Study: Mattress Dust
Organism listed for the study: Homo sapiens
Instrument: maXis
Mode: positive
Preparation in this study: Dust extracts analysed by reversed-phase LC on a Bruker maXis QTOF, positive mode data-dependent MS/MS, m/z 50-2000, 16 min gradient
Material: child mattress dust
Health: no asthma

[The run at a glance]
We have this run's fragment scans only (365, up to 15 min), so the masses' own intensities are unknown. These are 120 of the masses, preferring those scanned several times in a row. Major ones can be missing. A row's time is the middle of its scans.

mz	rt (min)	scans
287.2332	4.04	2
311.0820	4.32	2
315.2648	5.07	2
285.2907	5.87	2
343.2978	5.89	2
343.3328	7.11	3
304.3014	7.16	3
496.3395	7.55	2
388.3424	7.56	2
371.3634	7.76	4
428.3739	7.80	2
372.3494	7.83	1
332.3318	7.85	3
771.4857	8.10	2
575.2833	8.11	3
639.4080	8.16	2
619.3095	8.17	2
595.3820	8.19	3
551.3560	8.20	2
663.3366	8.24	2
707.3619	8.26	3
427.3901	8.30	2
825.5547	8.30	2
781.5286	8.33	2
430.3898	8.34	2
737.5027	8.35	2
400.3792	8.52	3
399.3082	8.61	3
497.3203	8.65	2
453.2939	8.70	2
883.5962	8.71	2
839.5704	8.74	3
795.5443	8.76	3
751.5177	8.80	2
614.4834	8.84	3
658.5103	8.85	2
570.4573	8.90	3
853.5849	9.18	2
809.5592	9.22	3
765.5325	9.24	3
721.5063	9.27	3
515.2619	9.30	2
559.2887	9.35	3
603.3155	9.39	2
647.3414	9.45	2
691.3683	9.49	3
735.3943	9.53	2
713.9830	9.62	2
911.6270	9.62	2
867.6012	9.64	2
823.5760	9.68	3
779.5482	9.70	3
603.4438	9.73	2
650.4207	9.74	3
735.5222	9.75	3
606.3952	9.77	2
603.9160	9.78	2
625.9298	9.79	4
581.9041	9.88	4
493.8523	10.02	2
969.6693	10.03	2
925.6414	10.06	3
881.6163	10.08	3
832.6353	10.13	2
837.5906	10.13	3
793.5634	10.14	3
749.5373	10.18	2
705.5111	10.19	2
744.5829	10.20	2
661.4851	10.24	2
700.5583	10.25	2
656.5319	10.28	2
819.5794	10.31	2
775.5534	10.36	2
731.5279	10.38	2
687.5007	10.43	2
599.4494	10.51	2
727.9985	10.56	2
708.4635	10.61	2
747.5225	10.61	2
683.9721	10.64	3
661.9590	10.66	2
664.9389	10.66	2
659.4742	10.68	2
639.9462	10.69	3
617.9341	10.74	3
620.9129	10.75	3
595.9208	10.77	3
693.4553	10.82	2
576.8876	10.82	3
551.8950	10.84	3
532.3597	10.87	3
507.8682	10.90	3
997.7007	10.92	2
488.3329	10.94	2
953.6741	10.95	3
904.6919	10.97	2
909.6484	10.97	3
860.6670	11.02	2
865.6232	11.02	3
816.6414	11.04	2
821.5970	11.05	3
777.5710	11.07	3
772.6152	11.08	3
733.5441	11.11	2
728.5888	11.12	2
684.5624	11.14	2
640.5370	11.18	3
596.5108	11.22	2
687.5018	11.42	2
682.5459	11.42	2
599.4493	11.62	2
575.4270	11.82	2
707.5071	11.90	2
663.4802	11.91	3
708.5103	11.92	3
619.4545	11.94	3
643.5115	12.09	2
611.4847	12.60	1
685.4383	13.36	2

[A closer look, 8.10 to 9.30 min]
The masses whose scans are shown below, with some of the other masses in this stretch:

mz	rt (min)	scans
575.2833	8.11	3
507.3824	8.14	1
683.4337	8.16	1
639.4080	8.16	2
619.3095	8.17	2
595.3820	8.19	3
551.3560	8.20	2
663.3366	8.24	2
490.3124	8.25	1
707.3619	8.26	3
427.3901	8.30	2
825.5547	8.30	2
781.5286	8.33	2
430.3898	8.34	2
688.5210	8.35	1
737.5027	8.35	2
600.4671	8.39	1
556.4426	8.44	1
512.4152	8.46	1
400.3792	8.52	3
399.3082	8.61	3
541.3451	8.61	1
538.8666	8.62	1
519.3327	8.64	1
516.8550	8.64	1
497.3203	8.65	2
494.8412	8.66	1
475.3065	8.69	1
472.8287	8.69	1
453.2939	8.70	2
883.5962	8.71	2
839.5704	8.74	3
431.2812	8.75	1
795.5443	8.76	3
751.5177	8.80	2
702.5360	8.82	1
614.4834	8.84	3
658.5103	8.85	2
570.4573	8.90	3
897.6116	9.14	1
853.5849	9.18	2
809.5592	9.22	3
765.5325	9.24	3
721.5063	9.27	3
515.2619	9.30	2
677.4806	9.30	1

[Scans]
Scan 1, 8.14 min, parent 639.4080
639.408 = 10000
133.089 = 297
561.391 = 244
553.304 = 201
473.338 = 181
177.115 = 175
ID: Ion formula probably C33H60NaO10+. This scan alone may not settle the call.

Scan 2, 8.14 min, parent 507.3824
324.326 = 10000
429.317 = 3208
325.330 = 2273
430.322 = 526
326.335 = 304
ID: Likely CCCCCCCCCCCCCCCCCC(=O)NCCC[N+](C)(C)CC(O)CS(=O)(=O)[O-] or a close isomer (C26H54N2O5S, [M+H]+). (p = 0.75).
Annotated peaks: 324.326 C21H42NO+ | 429.317 C23H45N2O3S+

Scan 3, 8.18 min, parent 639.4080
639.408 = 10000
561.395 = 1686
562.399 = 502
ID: Ion formula probably C33H60NaO10+. This scan alone may not settle the call.

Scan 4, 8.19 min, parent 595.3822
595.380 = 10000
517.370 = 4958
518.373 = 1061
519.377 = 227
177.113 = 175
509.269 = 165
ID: Ion formula probably C33H55O9+. This scan alone may not settle the call.

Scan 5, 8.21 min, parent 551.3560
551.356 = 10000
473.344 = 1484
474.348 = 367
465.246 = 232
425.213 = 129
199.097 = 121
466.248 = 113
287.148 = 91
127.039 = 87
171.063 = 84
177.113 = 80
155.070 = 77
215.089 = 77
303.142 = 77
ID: Ion formula probably C29H52NaO8+.

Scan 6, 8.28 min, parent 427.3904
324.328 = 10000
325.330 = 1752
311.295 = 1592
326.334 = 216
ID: [M+H]+ of C25H50N2O3; a weak lead is carboxymethyl-dimethyl-[3-(octadecanoylamino)propyl]azanium, CCCCCCCCCCCCCCCCCC(=O)NCCC[N+](C)(C)CC(=O)[O-] or something close to it. (p = 0.69).
Annotated peaks: 311.295 C20H39O2+ | 324.328 C21H42NO+

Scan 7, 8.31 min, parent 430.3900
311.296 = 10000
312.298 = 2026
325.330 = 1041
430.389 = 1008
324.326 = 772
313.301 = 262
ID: [M]+ of C25H52NO4; a weak lead is bis(2-hydroxyethyl)-methyl-(2-octadecanoyloxyethyl)azanium, CCCCCCCCCCCCCCCCCC(=O)OCC[N+](C)(CCO)CCO or something close to it. (p = 0.61).
Annotated peaks: 311.296 C20H39O2+ | 324.326 C21H42NO+ | 430.389 C25H52NO4+ precursor

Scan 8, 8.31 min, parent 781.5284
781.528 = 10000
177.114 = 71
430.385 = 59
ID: Ion formula probably C38H78NaO14+. This ion alone may not settle the call.

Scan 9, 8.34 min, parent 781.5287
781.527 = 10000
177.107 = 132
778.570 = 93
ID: Ion formula probably C38H78NaO14+. This ion alone may not settle the call.

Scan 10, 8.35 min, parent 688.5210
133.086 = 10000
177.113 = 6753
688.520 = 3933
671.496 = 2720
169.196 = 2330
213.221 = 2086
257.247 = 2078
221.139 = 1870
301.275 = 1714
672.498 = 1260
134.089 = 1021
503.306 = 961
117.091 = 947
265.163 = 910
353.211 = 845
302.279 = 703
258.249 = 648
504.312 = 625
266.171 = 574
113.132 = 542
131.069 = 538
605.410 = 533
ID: C34H74NO12+; most likely C34H70O12 as [M+NH4]+. No structure assigned. (p = 0.83).
Structure candidates for C34H70O12 [M+NH4]+, most likely first: 0.48 CCCCCCCCCCCCOCCOCCOCCOCCOCCOCCOCCOCCOCCOCCOCCO | 0.52 none of these
Annotated peaks: 113.132 C8H17+ | 117.091 C6H13O2+ | 131.069 C6H11O3+ | 169.196 C12H25+ | 213.221 C14H29O+ | 221.139 C10H21O5+ | 257.247 C16H33O2+ | 265.163 C12H25O6+ | 301.275 C18H37O3+ | 353.211 C23H29O3+ | 503.306 C22H47O12+ | 671.496 C34H71O12+ (NH3 lost) | 688.520 C34H74NO12+ precursor

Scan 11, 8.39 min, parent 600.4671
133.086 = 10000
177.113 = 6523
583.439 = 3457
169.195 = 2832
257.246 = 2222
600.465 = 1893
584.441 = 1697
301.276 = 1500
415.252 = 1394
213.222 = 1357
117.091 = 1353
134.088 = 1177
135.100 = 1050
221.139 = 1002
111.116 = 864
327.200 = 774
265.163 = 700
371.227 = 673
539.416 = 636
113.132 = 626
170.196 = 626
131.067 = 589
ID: [M+NH4]+ of C30H62O10; a weak lead is Polidocanol, CCCCCCCCCCCCOCCOCCOCCOCCOCCOCCOCCOCCOCCO or something close to it. (p = 0.58).
Annotated peaks: 111.116 C8H15+ | 113.132 C8H17+ | 117.091 C6H13O2+ | 135.100 C6H15O3+ | 169.195 C12H25+ | 213.222 C14H29O+ | 221.139 C10H21O5+ | 257.246 C16H33O2+ | 265.163 C12H25O6+ | 327.200 C14H31O8+ | 371.227 C16H35O9+ | 415.252 C18H39O10+ | 539.416 C28H59O9+ (C2H7NO lost) | 583.439 C30H63O10+ (NH3 lost) | 600.465 C30H66NO10+ precursor

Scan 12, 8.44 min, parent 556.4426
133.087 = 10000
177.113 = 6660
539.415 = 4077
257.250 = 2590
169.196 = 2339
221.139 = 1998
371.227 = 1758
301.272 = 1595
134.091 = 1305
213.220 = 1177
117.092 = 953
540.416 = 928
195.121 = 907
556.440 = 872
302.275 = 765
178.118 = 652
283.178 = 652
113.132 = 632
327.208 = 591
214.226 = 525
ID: [M+NH4]+ of C28H58O9; a weak lead is Octaethylene glycol monododecyl ether, CCCCCCCCCCCCOCCOCCOCCOCCOCCOCCOCCOCCO or something close to it. (p = 0.60).
Annotated peaks: 113.132 C8H17+ | 117.092 C6H13O2+ | 169.196 C12H25+ | 195.121 C8H19O5+ | 213.220 C14H29O+ | 221.139 C10H21O5+ | 257.250 C16H33O2+ | 301.272 C18H37O3+ | 371.227 C16H35O9+ | 539.415 C28H59O9+ (NH3 lost) | 556.440 C28H62NO9+ precursor

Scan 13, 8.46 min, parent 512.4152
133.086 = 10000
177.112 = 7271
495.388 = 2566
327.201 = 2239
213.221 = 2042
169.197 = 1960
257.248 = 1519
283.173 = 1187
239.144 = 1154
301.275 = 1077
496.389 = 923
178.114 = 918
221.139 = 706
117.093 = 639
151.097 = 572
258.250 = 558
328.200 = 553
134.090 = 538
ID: [M+NH4]+ of C26H54O8; a weak lead is Dodecylheptaglycol, CCCCCCCCCCCCOCCOCCOCCOCCOCCOCCOCCO or something close to it. (p = 0.64).
Annotated peaks: 151.097 C6H15O4+ | 213.221 C14H29O+ | 221.139 C10H21O5+ | 257.248 C16H33O2+ | 283.173 C12H27O7+ | 327.201 C14H31O8+ | 495.388 C26H55O8+ (NH3 lost) | 496.389 C25H54NO8+ (CH4 lost)

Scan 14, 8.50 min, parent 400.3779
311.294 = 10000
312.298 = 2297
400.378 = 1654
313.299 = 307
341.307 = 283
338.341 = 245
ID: [M]+ of C24H50NO3; a weak lead is 2-hydroxyethyl-dimethyl-(2-octadecanoyloxyethyl)azanium, CCCCCCCCCCCCCCCCCC(=O)OCC[N+](C)(C)CCO or something close to it. (p = 0.59).
Annotated peaks: 311.294 C20H39O2+ (C4H11NO lost) | 400.378 C24H50NO3+ precursor

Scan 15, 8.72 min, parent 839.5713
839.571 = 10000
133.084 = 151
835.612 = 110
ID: Ion formula probably C41H84NaO15+. This scan alone may not settle the call. (p = 0.70).
Structure candidates for C41H84O15 [M+Na]+, most likely first: 0.29 CCCCCCCCCCCCCOCCOCCOCCOCCOCCOCCOCCOCCOCCOCCOCCOCCOCCOCCO | 0.03 CC(C)CCCCCCCCCCOCCOCCOCCOCCOCCOCCOCCOCCOCCOCCOCCOCCOCCOCCO | 0.68 none of these

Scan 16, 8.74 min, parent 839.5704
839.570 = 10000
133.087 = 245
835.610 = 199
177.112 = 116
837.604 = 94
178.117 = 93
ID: Ion formula probably C41H84NaO15+. This scan alone may not settle the call.

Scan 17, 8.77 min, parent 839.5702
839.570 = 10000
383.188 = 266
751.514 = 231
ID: Ion formula probably C41H84NaO15+. This scan alone may not settle the call. (p = 0.70).
Structure candidates for C41H84O15 [M+Na]+, most likely first: 0.29 CCCCCCCCCCCCCOCCOCCOCCOCCOCCOCCOCCOCCOCCOCCOCCOCCOCCOCCO | 0.03 CC(C)CCCCCCCCCCOCCOCCOCCOCCOCCOCCOCCOCCOCCOCCOCCOCCOCCOCCO | 0.68 none of these

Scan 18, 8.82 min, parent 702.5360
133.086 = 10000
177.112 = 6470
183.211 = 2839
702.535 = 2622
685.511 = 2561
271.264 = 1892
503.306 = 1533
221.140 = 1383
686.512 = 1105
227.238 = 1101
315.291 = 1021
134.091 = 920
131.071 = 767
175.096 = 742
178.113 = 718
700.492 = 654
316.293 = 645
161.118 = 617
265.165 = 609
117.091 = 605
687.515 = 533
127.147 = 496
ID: C35H76NO12+; most likely C35H72O12 as [M+NH4]+. No structure assigned. (p = 0.80).
Structure candidates for C35H72O12 [M+NH4]+, most likely first: 0.32 CCCCCCCCCCCCCOCCOCCOCCOCCOCCOCCOCCOCCOCCOCCOCCO | 0.04 CC(C)CCCCCCCCCCOCCOCCOCCOCCOCCOCCOCCOCCOCCOCCOCCO | 0.64 none of these
Annotated peaks: 117.091 C6H13O2+ | 127.147 C9H19+ | 131.071 C6H11O3+ | 161.118 C8H17O3+ | 175.096 C8H15O4+ | 183.211 C13H27+ | 221.140 C10H21O5+ | 227.238 C15H31O+ | 265.165 C12H25O6+ | 271.264 C17H35O2+ | 315.291 C19H39O3+ | 503.306 C22H47O12+ | 685.511 C35H73O12+ (NH3 lost) | 702.535 C35H76NO12+ precursor

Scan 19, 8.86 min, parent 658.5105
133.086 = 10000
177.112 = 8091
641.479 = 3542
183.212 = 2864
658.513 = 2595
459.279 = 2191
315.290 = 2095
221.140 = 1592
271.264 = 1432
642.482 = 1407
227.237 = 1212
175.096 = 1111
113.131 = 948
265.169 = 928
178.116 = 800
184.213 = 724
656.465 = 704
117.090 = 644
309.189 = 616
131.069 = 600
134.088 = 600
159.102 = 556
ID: [M+NH4]+ of C33H68O11; a weak lead is C13-Alcohol-10-ethoxylate, CCCCCCCCCCCCCOCCOCCOCCOCCOCCOCCOCCOCCOCCOCCO or something close to it. (p = 0.52).
Structure candidates for C33H68O11 [M+NH4]+, most likely first: 0.41 C13-Alcohol-10-ethoxylate, CCCCCCCCCCCCCOCCOCCOCCOCCOCCOCCOCCOCCOCCOCCO | 0.04 CC(C)CCCCCCCCCCOCCOCCOCCOCCOCCOCCOCCOCCOCCOCCO | 0.55 none of these
Annotated peaks: 113.131 C8H17+ | 117.090 C6H13O2+ | 131.069 C6H11O3+ | 159.102 C8H15O3+ | 175.096 C8H15O4+ | 183.212 C13H27+ | 221.140 C10H21O5+ | 227.237 C15H31O+ | 271.264 C17H35O2+ | 309.189 C14H29O7+ | 315.290 C19H39O3+ | 459.279 C20H43O11+ | 641.479 C33H69O11+ (NH3 lost) | 658.513 C33H72NO11+ precursor

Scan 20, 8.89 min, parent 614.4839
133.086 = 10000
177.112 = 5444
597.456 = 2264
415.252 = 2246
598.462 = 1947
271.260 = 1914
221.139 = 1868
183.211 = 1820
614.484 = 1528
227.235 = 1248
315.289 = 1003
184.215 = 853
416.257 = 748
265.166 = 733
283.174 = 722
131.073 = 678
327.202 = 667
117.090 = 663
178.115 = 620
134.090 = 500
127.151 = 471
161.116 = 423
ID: [M+NH4]+ of C31H64O10; a weak lead is CCCCCCCCCCCCCOCCOCCOCCOCCOCCOCCOCCOCCOCCO or something close to it. (p = 0.51).
Structure candidates for C31H64O10 [M+NH4]+, most likely first: 0.37 CCCCCCCCCCCCCOCCOCCOCCOCCOCCOCCOCCOCCOCCO | 0.06 CC(C)CCCCCCCCCCOCCOCCOCCOCCOCCOCCOCCOCCOCCO | 0.04 CCCCCCCCCCC(C)COCCOCCOCCOCCOCCOCCOCCOCCOCCO | 0.53 none of these
Annotated peaks: 117.090 C6H13O2+ | 161.116 C8H17O3+ | 183.211 C13H27+ | 221.139 C10H21O5+ | 227.235 C15H31O+ | 265.166 C12H25O6+ | 271.260 C17H35O2+ | 283.174 C12H27O7+ | 315.289 C19H39O3+ | 327.202 C14H31O8+ | 415.252 C18H39O10+ | 597.456 C31H65O10+ (NH3 lost) | 614.484 C31H68NO10+ precursor

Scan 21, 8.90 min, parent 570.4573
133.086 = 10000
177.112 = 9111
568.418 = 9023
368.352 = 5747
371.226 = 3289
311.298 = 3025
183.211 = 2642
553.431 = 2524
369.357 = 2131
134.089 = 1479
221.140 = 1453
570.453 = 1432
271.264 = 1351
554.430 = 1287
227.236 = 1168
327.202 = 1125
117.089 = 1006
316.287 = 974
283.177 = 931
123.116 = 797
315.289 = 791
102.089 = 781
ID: C29H64NO9+; most likely C29H60O9 as [M+NH4]+. No structure assigned. (p = 0.95).
Structure candidates for C29H60O9 [M+NH4]+, most likely first: 0.24 CCCCCCCCCCCCCOCCOCCOCCOCCOCCOCCOCCOCCO | 0.07 CC(C)CCCCCCCCCCOCCOCCOCCOCCOCCOCCOCCOCCO | 0.69 none of these
Annotated peaks: 117.089 C6H13O2+ | 123.116 C9H15+ | 183.211 C13H27+ | 227.236 C15H31O+ | 271.264 C17H35O2+ | 283.177 C12H27O7+ | 311.298 C20H39O2+ | 327.202 C14H31O8+ | 371.226 C16H35O9+ | 553.431 C29H61O9+ (NH3 lost) | 554.430 C28H60NO9+ (CH4 lost) | 570.453 C29H64NO9+ precursor

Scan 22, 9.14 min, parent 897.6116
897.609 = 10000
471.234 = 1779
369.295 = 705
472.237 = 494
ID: C44H90NaO16+; most likely C44H90O16 as [M+Na]+. No structure assigned. This ion alone may not settle the call. (p = 0.79).
Annotated peaks: 369.295 C20H42NaO4+ | 897.609 C44H90NaO16+ precursor

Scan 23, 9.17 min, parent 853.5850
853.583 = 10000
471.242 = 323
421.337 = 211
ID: C42H86NaO15+; most likely C42H86O15 as [M+Na]+. No structure assigned. This ion alone may not settle the call. (p = 0.89).
Annotated peaks: 471.242 C20H39O12+ | 853.583 C42H86NaO15+ precursor

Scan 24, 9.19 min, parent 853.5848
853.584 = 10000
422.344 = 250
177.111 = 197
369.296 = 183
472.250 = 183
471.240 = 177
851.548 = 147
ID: C42H86NaO15+; most likely C42H86O15 as [M+Na]+. No structure assigned. This ion alone may not settle the call. (p = 0.73).
Annotated peaks: 471.240 C20H39O12+ | 853.584 C42H86NaO15+ precursor

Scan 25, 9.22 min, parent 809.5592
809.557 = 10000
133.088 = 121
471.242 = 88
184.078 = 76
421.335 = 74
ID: C40H82NaO14+; most likely C40H82O14 as [M+Na]+. No structure assigned. This ion alone may not settle the call. (p = 0.84).
Annotated peaks: 421.335 C26H45O4+ | 471.242 C20H39O12+ | 809.557 C40H82NaO14+ precursor

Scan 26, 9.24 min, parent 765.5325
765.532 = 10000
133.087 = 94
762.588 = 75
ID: Ion formula probably C38H78NaO13+. This ion alone may not settle the call. (p = 0.72)

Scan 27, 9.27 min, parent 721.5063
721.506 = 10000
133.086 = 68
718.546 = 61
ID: C36H74NaO12+; most likely C36H74O12 as [M+Na]+. No structure assigned. This ion alone may not settle the call. (p = 0.81)

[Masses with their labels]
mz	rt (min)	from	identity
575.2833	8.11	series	probably an ethoxylated polymer, one of a series 44.026 Da apart in neutral mass
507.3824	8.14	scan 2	likely CCCCCCCCCCCCCCCCCC(=O)NCCC[N+](C)(C)CC(O)CS(=O)(=O)[O-] or an isomer, C26H54N2O5S [M+H]+, usually a lab contaminant
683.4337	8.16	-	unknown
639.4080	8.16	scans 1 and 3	tentatively C33H60NaO10+
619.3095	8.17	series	probably an ethoxylated polymer, one of a series 44.026 Da apart in neutral mass
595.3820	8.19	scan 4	tentatively C33H55O9+
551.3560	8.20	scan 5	tentatively C29H52NaO8+
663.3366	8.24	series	probably an ethoxylated polymer, one of a series 44.026 Da apart in neutral mass
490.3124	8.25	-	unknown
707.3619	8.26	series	probably an ethoxylated polymer, one of a series 44.026 Da apart in neutral mass
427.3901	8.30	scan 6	tentatively carboxymethyl-dimethyl-[3-(octadecanoylamino)propyl]azanium or an isomer, C25H50N2O3 [M+H]+, usually a lab contaminant
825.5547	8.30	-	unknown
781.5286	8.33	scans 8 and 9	tentatively C38H78NaO14+
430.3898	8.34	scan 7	tentatively bis(2-hydroxyethyl)-methyl-(2-octadecanoyloxyethyl)azanium or an isomer, C25H52NO4 [M]+, usually a lab contaminant
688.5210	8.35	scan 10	probably C34H70O12 [M+NH4]+
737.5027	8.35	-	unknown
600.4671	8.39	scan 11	tentatively Polidocanol or an isomer, C30H62O10 [M+NH4]+, usually a lab contaminant
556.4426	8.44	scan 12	tentatively Octaethylene glycol monododecyl ether or an isomer, C28H58O9 [M+NH4]+, usually a lab contaminant
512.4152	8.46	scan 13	tentatively Dodecylheptaglycol or an isomer, C26H54O8 [M+NH4]+, usually a lab contaminant
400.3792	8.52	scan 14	tentatively 2-hydroxyethyl-dimethyl-(2-octadecanoyloxyethyl)azanium or an isomer, C24H50NO3 [M]+, usually a lab contaminant
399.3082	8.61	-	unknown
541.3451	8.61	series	probably an ethoxylated polymer, one of a series 44.026 Da apart in neutral mass
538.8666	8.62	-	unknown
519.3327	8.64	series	probably an ethoxylated polymer, one of a series 44.026 Da apart in neutral mass
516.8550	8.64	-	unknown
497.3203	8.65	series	probably an ethoxylated polymer, one of a series 44.026 Da apart in neutral mass
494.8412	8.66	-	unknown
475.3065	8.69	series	probably an ethoxylated polymer, one of a series 44.026 Da apart in neutral mass
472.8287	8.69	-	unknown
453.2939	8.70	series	probably an ethoxylated polymer, one of a series 44.026 Da apart in neutral mass
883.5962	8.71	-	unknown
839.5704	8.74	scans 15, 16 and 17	tentatively C41H84NaO15+
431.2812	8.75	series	probably an ethoxylated polymer, one of a series 44.026 Da apart in neutral mass
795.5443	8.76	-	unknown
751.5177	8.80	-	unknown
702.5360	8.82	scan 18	probably C35H72O12 [M+NH4]+
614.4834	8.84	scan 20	tentatively CCCCCCCCCCCCCOCCOCCOCCOCCOCCOCCOCCOCCOCCO or an isomer, C31H64O10 [M+NH4]+, usually a lab contaminant
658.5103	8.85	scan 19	tentatively C13-Alcohol-10-ethoxylate or an isomer, C33H68O11 [M+NH4]+, usually a lab contaminant
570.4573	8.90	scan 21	probably C29H60O9 [M+NH4]+
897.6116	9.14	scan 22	probably C44H90O16 [M+Na]+
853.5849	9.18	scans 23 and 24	probably C42H86O15 [M+Na]+
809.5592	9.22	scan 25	probably C40H82O14 [M+Na]+
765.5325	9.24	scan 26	tentatively C38H78NaO13+
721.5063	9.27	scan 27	probably C36H74O12 [M+Na]+
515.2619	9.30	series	probably an ethoxylated polymer, one of a series 44.026 Da apart in neutral mass
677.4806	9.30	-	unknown